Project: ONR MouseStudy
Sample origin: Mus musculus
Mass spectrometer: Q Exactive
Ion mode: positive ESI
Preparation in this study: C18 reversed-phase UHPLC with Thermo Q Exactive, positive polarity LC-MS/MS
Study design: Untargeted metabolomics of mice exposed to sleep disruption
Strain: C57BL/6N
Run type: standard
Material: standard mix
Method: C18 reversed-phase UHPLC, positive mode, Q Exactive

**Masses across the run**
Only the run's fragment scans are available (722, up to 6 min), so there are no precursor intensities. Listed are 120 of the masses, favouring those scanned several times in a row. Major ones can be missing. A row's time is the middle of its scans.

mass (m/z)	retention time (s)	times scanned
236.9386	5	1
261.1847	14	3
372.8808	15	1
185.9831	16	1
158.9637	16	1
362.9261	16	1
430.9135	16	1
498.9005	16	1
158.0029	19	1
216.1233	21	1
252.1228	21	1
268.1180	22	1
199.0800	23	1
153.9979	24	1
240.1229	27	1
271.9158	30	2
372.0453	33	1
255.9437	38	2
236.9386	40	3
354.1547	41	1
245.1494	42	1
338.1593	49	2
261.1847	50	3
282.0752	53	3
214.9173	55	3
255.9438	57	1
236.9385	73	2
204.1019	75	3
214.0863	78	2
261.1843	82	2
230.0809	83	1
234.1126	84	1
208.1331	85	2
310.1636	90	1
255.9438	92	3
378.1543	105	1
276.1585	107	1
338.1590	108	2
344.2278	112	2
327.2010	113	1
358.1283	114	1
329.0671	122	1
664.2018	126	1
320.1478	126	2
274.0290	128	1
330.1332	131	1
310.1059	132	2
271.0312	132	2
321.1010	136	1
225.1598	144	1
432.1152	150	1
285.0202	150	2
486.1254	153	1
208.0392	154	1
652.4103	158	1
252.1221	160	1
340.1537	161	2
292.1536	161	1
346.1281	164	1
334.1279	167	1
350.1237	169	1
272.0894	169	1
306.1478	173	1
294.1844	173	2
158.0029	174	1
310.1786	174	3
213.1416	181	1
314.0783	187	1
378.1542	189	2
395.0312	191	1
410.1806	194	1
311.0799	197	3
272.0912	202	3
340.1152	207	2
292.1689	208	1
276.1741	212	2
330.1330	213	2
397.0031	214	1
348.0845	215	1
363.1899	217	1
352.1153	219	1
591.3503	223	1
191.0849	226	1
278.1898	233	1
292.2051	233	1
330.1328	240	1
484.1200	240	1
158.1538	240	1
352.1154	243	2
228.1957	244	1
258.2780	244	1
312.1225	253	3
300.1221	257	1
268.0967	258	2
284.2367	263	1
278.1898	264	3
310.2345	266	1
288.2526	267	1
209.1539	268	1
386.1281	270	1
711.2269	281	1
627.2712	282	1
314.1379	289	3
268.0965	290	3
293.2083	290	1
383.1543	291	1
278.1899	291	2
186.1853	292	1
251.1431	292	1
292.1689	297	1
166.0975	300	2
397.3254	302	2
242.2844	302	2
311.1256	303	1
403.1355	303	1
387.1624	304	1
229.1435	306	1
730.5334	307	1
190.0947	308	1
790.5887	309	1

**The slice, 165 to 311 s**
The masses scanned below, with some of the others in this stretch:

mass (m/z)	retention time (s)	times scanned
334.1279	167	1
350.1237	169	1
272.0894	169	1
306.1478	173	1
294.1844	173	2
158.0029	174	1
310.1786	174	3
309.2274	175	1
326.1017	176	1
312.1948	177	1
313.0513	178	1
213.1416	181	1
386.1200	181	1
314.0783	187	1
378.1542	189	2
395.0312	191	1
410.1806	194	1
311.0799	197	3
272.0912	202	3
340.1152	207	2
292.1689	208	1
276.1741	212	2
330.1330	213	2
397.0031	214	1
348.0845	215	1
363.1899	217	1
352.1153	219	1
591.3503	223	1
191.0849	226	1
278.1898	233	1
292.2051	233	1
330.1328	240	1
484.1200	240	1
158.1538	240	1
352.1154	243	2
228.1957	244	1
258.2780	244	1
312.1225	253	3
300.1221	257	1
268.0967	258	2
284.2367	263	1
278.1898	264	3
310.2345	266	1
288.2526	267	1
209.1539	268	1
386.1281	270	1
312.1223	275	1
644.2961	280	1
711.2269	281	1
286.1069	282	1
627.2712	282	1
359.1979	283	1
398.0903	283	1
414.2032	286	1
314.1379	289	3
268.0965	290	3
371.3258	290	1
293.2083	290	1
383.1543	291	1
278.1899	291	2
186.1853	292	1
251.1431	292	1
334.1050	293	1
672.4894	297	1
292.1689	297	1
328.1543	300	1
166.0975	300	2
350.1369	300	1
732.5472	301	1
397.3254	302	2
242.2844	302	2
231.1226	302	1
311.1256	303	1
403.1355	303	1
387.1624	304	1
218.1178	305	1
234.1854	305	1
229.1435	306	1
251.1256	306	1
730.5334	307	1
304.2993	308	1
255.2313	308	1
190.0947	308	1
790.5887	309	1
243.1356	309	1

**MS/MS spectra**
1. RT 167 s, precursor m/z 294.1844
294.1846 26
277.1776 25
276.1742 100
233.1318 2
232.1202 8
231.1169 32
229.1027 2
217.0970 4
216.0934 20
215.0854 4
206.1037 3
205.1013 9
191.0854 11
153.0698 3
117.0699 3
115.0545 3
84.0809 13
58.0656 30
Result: Likely E-10-Hydroxyamitriptyline, CN(C)CCC=C1c2ccccc2CC(O)c2ccccc21 (C20H23NO, [M+H]+). Confidence 0.73. Class: Dibenzocycloheptenes.
Peak formulas, by exact mass: 58.0656 C3H8N+ dimethyliminium; 84.0809 C5H10N+; 191.0854 C15H11+; 205.1013 C16H13+; 216.0934 C17H12+•; 231.1169 C18H15+; 276.1742 C20H22N+; 294.1846 C20H24NO+ precursor
Ranked candidates for C20H23NO [M+H]+: E-10-Hydroxyamitriptyline, CN(C)CCC=C1c2ccccc2CC(O)c2ccccc21: 0.73; CN(C)CCCC1(O)c2ccccc2C=Cc2ccccc21: 0.05; something else: 0.22

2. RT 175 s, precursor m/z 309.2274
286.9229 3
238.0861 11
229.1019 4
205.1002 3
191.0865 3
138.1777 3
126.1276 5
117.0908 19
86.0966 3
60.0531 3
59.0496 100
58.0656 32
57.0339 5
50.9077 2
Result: [M+H]+ of C15H32O6; best candidate, uncertain: PPG (5), CC(O)COC(C)COC(C)COC(C)COC(C)CO. A better scan would help confirm this. Confidence 0.70.
Peak formulas, by exact mass: 57.0339 C3H5O+; 59.0496 C3H7O+; 117.0908 C6H13O2+
Ranked candidates for C15H32O6 [M+H]+: PPG (5), CC(O)COC(C)COC(C)COC(C)COC(C)CO: 0.70; something else: 0.30

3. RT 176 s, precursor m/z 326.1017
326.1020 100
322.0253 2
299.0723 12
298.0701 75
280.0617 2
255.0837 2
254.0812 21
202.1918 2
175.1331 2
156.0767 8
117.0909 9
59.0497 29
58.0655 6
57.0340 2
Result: C18H16NO5+; most likely C18H15NO5 as [M+H]+. No structure assigned. Confidence 0.80.
Peak formulas, by exact mass: 58.0655 C3H8N+; 59.0497 C3H7O+; 254.0812 C15H12NO3+; 298.0701 C16H12NO5+; 326.1020 C18H16NO5+ precursor

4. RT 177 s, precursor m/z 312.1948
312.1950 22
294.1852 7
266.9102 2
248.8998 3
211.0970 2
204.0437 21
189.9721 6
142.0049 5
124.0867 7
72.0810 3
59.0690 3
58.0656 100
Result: C20H26NO2+; most likely C20H25NO2 as [M+H]+. No structure assigned. Confidence 0.86.
Peak formulas, by exact mass: 58.0656 C3H8N+; 294.1852 C20H24NO+; 312.1950 C20H26NO2+ precursor

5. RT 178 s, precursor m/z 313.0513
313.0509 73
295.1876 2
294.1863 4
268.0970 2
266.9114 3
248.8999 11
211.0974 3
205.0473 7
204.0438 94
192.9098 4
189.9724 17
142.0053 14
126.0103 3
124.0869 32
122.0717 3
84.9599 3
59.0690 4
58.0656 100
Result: C12H14ClN4O2S+; most likely C12H13ClN4O2S as [M+H]+. No structure assigned. Confidence 0.84. Class: Benzene and substituted derivatives. A better scan would help confirm this.
Peak formulas, by exact mass: 58.0656 C3H8N+; 124.0869 C6H10N3+; 142.0053 C6H5ClNO+; 189.9724 C6H5ClNO2S+; 204.0438 C11H9ClN2+•; 313.0509 C12H14ClN4O2S+ precursor
Ranked candidates for C12H13ClN4O2S [M+H]+: Cc1cc(C)nc(NS(=O)(=O)c2ccc(N)c(Cl)c2)n1: 0.43; Cc1cc(C)nc(NS(=O)(=O)c2ccc(N)cc2Cl)n1: 0.13; Cc1cc(C)nc(NS(=O)(=O)c2ccc(NCl)cc2)n1: 0.03; something else: 0.41

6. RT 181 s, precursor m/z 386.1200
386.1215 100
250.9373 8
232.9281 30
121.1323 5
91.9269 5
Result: Best ion formula, uncertain: C18H21NNaO7+. Another ion of the same compound would help confirm this.

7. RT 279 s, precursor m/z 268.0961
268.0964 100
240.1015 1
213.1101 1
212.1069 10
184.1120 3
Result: Composition C16H14NO3+; not identified further. Confidence 0.99. Class: Coumarins and derivatives. May be an in-source fragment.
Peak formulas, by exact mass: 184.1120 C13H14N+; 212.1069 C14H14NO+; 240.1015 C15H14NO2+; 268.0964 C16H14NO3+ precursor

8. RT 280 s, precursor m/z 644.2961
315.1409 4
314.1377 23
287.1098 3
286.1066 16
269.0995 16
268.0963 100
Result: Likely Coumarin 314, CCOC(=O)c1cc2cc3c4c(c2oc1=O)CCCN4CCC3 (C18H19NO4, [2M+NH4]+). Confidence 0.83. Class: Coumarins and derivatives. Another ion of the same compound would help confirm this.
Peak formulas, by exact mass: 268.0963 C16H14NO3+; 286.1066 C16H16NO4+; 314.1377 C18H20NO4+

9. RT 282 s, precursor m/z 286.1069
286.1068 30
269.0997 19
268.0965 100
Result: Likely Coumarin 343, O=C(O)c1cc2cc3c4c(c2oc1=O)CCCN4CCC3 (C16H15NO4, [M+H]+). Confidence 0.82. Class: Coumarins and derivatives.
Peak formulas, by exact mass: 268.0965 C16H14NO3+; 286.1068 C16H16NO4+ precursor
Ranked candidates for C16H15NO4 [M+H]+: Coumarin 343, O=C(O)c1cc2cc3c4c(c2oc1=O)CCCN4CCC3: 0.82; something else: 0.18

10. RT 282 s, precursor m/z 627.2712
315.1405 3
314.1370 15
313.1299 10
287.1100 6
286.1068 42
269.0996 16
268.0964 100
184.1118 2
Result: Appears at about the same time as scan 8, and the two masses fit one molecule, C18H19NO4, as [2M+NH4]+ there and [2M+H]+ here. That would make the ion C36H39N2O8+.
Peak formulas, by exact mass: 268.0964 C16H14NO3+; 286.1068 C16H16NO4+; 313.1299 C15H21O7+; 314.1370 C18H20NO4+

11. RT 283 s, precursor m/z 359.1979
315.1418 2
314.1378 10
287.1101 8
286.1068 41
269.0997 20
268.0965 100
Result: Best ion formula, uncertain: C20H27N2O4+. Much of the strong signal is not assigned to this ion.

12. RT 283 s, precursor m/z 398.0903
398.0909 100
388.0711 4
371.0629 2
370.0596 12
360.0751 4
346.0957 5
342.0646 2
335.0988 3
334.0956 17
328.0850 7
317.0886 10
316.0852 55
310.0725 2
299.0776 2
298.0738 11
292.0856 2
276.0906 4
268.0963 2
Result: Losses from the precursor: C2H4 to 370.0596. Ranked ion formulas (unconfirmed): C17H20NO8S+ 0.67. Under C17H20NO8S+: fragments: 370.0596 C15H16NO8S+, 360.0751 C14H18NO8S+, 342.0646 C14H16NO7S+, 328.0850 C14H18NO6S+, 316.0852 C13H18NO6S+, 298.0738 C13H16NO5S+. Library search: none.

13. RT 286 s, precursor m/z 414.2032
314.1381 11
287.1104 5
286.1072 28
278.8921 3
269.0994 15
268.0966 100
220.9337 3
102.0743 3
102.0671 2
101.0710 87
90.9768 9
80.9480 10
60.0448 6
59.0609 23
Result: No formula scored well. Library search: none.

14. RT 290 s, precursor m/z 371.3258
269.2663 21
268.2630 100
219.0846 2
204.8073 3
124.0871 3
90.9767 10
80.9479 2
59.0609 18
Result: Composition C21H43N2O3+; not identified further. Confidence 0.99.
Peak formulas, by exact mass: 59.0609 C2H7N2+; 268.2630 C17H34NO+

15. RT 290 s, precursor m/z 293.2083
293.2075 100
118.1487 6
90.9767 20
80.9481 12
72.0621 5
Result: Best ion formula, uncertain: C16H30NaO3+. Another ion of the same compound would help confirm this.

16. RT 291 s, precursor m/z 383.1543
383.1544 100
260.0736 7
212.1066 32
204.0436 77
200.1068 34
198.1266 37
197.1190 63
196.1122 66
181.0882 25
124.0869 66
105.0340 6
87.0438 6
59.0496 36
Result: C20H23N4O2S+; most likely C20H22N4O2S as [M+H]+. No structure assigned. Confidence 0.74. Class: Benzene and substituted derivatives.
Peak formulas, by exact mass: 59.0496 C3H7O+; 87.0438 C4H7O2+; 105.0340 C7H5O+; 124.0869 C6H10N3+; 197.1190 C14H15N+•; 198.1266 C14H16N+; 200.1068 C13H14NO+; 212.1066 C14H14NO+; 260.0736 C14H14NO2S+; 383.1544 C20H23N4O2S+ precursor

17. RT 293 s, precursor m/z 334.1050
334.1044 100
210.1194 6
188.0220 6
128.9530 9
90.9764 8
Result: Best ion formula, uncertain: C18H17NNaO4+. Another ion of the same compound would help confirm this.

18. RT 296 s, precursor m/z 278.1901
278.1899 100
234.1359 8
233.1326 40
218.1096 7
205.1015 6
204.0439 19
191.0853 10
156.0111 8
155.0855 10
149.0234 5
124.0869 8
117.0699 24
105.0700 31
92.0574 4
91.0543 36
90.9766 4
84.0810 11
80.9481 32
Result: Composition C20H24N+; not identified further. Confidence 1.00. Class: Dibenzocycloheptenes.
Peak formulas, by exact mass: 84.0810 C5H10N+; 91.0543 C7H7+; 105.0700 C8H9+; 117.0699 C9H9+; 155.0855 C12H11+; 191.0853 C15H11+; 205.1015 C16H13+; 218.1096 C17H14+•; 233.1326 C18H17+; 278.1899 C20H24N+ precursor

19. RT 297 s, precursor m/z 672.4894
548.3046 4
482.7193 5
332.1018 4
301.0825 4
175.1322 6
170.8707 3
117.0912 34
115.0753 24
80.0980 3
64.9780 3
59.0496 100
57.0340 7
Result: C33H70NO12+; most likely C33H66O12 as [M+NH4]+. No structure assigned. Confidence 0.96. Class: Organooxygen compounds.
Peak formulas, by exact mass: 57.0340 C3H5O+; 59.0496 C3H7O+; 115.0753 C6H11O2+; 117.0912 C6H13O2+; 175.1322 C9H19O3+
Ranked candidates for C33H66O12 [M+NH4]+: CC(O)COC(C)COC(C)COC(C)COC(C)COC(C)COC(C)COC(C)COC(C)COC(C)COCC1CO1 (in silico): 0.08; CC(CO)OCC(C)OCC(C)OCC(C)OCC(C)OCC(C)OCC(C)OCC(C)OCC(C)OCC(C)OCC1CO1 (in silico): 0.03; something else: 0.89

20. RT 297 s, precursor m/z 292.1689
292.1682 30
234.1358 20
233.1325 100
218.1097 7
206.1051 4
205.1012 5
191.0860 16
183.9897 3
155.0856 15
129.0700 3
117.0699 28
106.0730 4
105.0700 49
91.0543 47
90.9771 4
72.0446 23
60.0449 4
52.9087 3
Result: C20H22NO+; most likely C20H21NO as [M+H]+. No structure assigned. Confidence 0.98. Class: Dibenzocycloheptenes.
Peak formulas, by exact mass: 72.0446 C3H6NO+; 91.0543 C7H7+; 105.0700 C8H9+; 117.0699 C9H9+; 155.0856 C12H11+; 191.0860 C15H11+; 205.1012 C16H13+; 233.1325 C18H17+; 292.1682 C20H22NO+ precursor

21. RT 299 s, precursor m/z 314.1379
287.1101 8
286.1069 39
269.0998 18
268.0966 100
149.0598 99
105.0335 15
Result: Composition C18H20NO4+; not identified further. Confidence 1.00. Class: Coumarins and derivatives.
Peak formulas, by exact mass: 105.0335 C7H5O+; 149.0598 C9H9O2+; 268.0966 C16H14NO3+; 286.1069 C16H16NO4+

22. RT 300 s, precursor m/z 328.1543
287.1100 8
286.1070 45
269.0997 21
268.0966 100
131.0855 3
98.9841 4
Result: C19H22NO4+; most likely C19H21NO4 as [M+H]+. No structure assigned. Confidence 0.98.
Peak formulas, by exact mass: 268.0966 C16H14NO3+; 286.1070 C16H16NO4+
Ranked candidates for C19H21NO4 [M+H]+: CC(C)OC(=O)c1cc2cc3c4c(c2oc1=O)CCCN4CCC3: 0.46; CCCOC(=O)c1cc2cc3c4c(c2oc1=O)CCCN4CCC3 (in silico): 0.03; something else: 0.51

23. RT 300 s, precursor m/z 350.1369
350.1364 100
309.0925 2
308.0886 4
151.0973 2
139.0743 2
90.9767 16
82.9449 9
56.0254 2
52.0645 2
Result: Appears at about the same time as scan 22, and together they fit one molecule, C19H21NO4, as [M+H]+ there and [M+Na]+ here. The ion is then C19H21NNaO4+.

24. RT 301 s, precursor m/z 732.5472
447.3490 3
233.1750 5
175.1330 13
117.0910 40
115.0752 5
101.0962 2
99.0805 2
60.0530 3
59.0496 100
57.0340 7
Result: Best structure, with high confidence: PPG (12), CC(O)COC(C)COC(C)COC(C)COC(C)COC(C)COC(C)COC(C)COC(C)COC(C)COC(C)COC(C)CO (C36H74O13, [M+NH4]+). Confidence 0.95. Class: Organooxygen compounds.
Peak formulas, by exact mass: 57.0340 C3H5O+; 59.0496 C3H7O+; 115.0752 C6H11O2+; 117.0910 C6H13O2+; 175.1330 C9H19O3+; 233.1750 C12H25O4+
Ranked candidates for C36H74O13 [M+NH4]+: PPG (12), CC(O)COC(C)COC(C)COC(C)COC(C)COC(C)COC(C)COC(C)COC(C)COC(C)COC(C)COC(C)CO: 0.95; something else: 0.05

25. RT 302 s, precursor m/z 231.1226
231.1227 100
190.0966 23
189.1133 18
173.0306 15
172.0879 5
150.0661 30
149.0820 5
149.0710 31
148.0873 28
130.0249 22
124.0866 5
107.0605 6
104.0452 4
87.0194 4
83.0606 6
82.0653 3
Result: Composition C12H15N4O+; not identified further. Confidence 0.99.
Peak formulas, by exact mass: 82.0653 C5H8N+; 83.0606 C4H7N2+; 107.0605 C6H7N2+; 124.0866 C6H10N3+; 148.0873 C8H10N3+; 149.0710 C8H9N2O+; 149.0820 C7H9N4+; 150.0661 C7H8N3O+; 189.1133 C10H13N4+; 190.0966 C10H12N3O+; 231.1227 C12H15N4O+ precursor

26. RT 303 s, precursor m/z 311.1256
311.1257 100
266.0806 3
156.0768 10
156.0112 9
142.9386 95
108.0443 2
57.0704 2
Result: Best ion formula, uncertain: C19H19O4+. This spectrum alone may not be enough to confirm it.

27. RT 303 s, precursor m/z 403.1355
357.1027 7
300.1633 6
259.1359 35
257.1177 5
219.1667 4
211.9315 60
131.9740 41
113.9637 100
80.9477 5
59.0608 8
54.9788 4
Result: Likely iron adduct ion: FeC16H31N2O4S+. Confidence 0.83.

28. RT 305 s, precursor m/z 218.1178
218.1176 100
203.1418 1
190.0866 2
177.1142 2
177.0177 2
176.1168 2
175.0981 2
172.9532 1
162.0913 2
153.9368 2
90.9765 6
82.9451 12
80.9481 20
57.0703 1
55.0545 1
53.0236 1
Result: Best ion formula, uncertain: C13H16NO2+. This spectrum alone may not be enough to confirm it.

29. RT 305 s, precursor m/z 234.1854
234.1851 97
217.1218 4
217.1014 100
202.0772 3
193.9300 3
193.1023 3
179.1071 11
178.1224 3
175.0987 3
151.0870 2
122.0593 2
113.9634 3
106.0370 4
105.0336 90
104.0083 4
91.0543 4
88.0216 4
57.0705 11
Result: Best ion formula, uncertain: C15H24NO+.

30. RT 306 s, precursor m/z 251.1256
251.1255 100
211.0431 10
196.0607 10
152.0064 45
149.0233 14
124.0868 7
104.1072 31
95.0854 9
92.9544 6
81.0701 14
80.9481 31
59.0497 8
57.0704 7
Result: Best ion formula, uncertain: C12H20NaO4+. A better scan would help confirm this. Much of the strong signal is not assigned to this ion.

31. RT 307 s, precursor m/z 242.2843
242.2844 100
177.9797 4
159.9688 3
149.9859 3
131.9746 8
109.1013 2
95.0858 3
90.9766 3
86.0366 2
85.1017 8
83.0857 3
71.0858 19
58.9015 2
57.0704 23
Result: Composition C16H36N+; not identified further. Confidence 1.00. Class: Organonitrogen compounds.
Peak formulas, by exact mass: 57.0704 C4H9+; 71.0858 C5H11+; 83.0857 C6H11+; 85.1017 C6H13+; 242.2844 C16H36N+ precursor

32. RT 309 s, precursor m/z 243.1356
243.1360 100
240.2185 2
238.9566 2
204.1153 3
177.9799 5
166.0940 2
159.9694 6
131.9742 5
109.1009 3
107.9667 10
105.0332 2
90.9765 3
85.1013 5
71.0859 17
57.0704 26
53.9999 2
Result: Likely 2,6-Di-tert-butyl-1,4-benzoquinone, CC(C)(C)C1=CC(=O)C=C(C(C)(C)C)C1=O (C14H20O2, [M+Na]+). Confidence 0.75. Class: Prenol lipids. Another ion of the same compound would help confirm this.
Peak formulas, by exact mass: 57.0704 C4H9+; 71.0859 C5H11+; 85.1013 C6H13+; 105.0332 C7H5O+; 109.1009 C8H13+; 243.1360 C14H20NaO2+ precursor

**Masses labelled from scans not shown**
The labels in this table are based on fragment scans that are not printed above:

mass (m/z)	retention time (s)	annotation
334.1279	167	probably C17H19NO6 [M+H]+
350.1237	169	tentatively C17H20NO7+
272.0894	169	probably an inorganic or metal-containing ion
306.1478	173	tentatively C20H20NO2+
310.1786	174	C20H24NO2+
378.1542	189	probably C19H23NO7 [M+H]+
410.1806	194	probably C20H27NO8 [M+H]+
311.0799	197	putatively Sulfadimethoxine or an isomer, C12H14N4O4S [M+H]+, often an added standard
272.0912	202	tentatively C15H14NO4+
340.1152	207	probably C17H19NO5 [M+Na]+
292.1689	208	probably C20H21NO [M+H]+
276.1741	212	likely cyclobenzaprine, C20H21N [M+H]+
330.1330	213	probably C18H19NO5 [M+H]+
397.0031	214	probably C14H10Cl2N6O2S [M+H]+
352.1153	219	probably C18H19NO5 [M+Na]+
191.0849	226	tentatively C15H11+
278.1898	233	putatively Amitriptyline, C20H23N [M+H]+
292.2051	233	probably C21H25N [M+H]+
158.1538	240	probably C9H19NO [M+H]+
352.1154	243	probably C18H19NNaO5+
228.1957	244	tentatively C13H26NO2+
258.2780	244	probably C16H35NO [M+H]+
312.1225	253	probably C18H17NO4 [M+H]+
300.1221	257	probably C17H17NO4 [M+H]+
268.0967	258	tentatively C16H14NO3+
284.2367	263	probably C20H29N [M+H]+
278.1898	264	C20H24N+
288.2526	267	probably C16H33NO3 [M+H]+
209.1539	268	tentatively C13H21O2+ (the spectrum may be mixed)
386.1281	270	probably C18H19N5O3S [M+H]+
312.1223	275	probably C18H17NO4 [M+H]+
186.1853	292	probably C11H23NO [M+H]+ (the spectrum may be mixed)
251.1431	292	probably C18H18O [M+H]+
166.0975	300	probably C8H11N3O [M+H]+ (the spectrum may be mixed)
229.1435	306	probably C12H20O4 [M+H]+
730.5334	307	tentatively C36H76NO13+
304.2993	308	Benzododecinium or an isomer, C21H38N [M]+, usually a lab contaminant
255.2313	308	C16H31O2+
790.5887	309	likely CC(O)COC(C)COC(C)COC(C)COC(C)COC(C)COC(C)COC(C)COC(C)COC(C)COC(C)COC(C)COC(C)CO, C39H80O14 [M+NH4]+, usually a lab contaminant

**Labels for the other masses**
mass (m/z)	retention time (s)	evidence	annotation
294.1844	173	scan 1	likely E-10-Hydroxyamitriptyline, C20H23NO [M+H]+
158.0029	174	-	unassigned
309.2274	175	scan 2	tentatively PPG (5), C15H32O6 [M+H]+, usually a lab contaminant
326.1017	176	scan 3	probably C18H15NO5 [M+H]+
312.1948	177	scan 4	probably C20H25NO2 [M+H]+
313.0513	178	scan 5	probably C12H13ClN4O2S [M+H]+
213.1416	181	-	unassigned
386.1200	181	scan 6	tentatively C18H21NNaO7+
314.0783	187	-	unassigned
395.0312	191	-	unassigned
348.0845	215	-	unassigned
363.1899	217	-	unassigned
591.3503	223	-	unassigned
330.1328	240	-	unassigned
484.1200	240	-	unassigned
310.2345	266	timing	probably [M+Na]+ of the molecule that gives 288.2526 (C16H33NO3)
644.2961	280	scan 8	likely Coumarin 314, C18H19NO4 [2M+NH4]+, usually a lab contaminant
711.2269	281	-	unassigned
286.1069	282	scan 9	likely Coumarin 343, C16H15NO4 [M+H]+, usually a lab contaminant
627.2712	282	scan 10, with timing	probably [2M+H]+ of the molecule that gives 644.2961 (likely Coumarin 314), usually a lab contaminant
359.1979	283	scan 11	tentatively C20H27N2O4+ (the spectrum may be mixed)
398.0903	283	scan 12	unassigned
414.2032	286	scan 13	unassigned
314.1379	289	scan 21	C18H20NO4+
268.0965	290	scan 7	C16H14NO3+
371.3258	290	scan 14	C21H43N2O3+
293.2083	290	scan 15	tentatively C16H30NaO3+
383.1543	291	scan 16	probably C20H22N4O2S [M+H]+
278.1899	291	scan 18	C20H24N+
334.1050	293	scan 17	tentatively C18H17NNaO4+
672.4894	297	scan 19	probably C33H66O12 [M+NH4]+
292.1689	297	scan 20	probably C20H21NO [M+H]+
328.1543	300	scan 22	probably C19H21NO4 [M+H]+
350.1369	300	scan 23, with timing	probably [M+Na]+ of the molecule that gives 328.1543 (C19H21NO4)
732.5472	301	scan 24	PPG (12), C36H74O13 [M+NH4]+, usually a lab contaminant
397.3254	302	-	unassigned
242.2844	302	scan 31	C16H36N+
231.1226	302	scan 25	C12H15N4O+
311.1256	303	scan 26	tentatively C19H19O4+
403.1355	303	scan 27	probably an iron adduct ion
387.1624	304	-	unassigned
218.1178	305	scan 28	tentatively C13H16NO2+
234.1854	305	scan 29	tentatively C15H24NO+
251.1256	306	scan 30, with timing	probably [M+Na]+ of the molecule that gives 229.1435 (C12H20O4)
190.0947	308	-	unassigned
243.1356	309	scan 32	likely 2,6-Di-tert-butyl-1,4-benzoquinone, C14H20O2 [M+Na]+, usually a lab contaminant

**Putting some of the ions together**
- At 267 s, 2 masses probably come from one molecule, C16H33NO3: 288.2526 [M+H]+ and 310.2345 [M+Na]+.
- At 280 s, 2 masses probably come from one molecule, likely Coumarin 314 (C18H19NO4), usually a lab contaminant: 644.2961 [2M+NH4]+ and 627.2712 [2M+H]+.
- At 300 s, 2 masses probably come from one molecule, C19H21NO4: 328.1543 [M+H]+ and 350.1369 [M+Na]+.
- At 306 s, 2 masses probably come from one molecule, C12H20O4: 229.1435 [M+H]+ and 251.1256 [M+Na]+.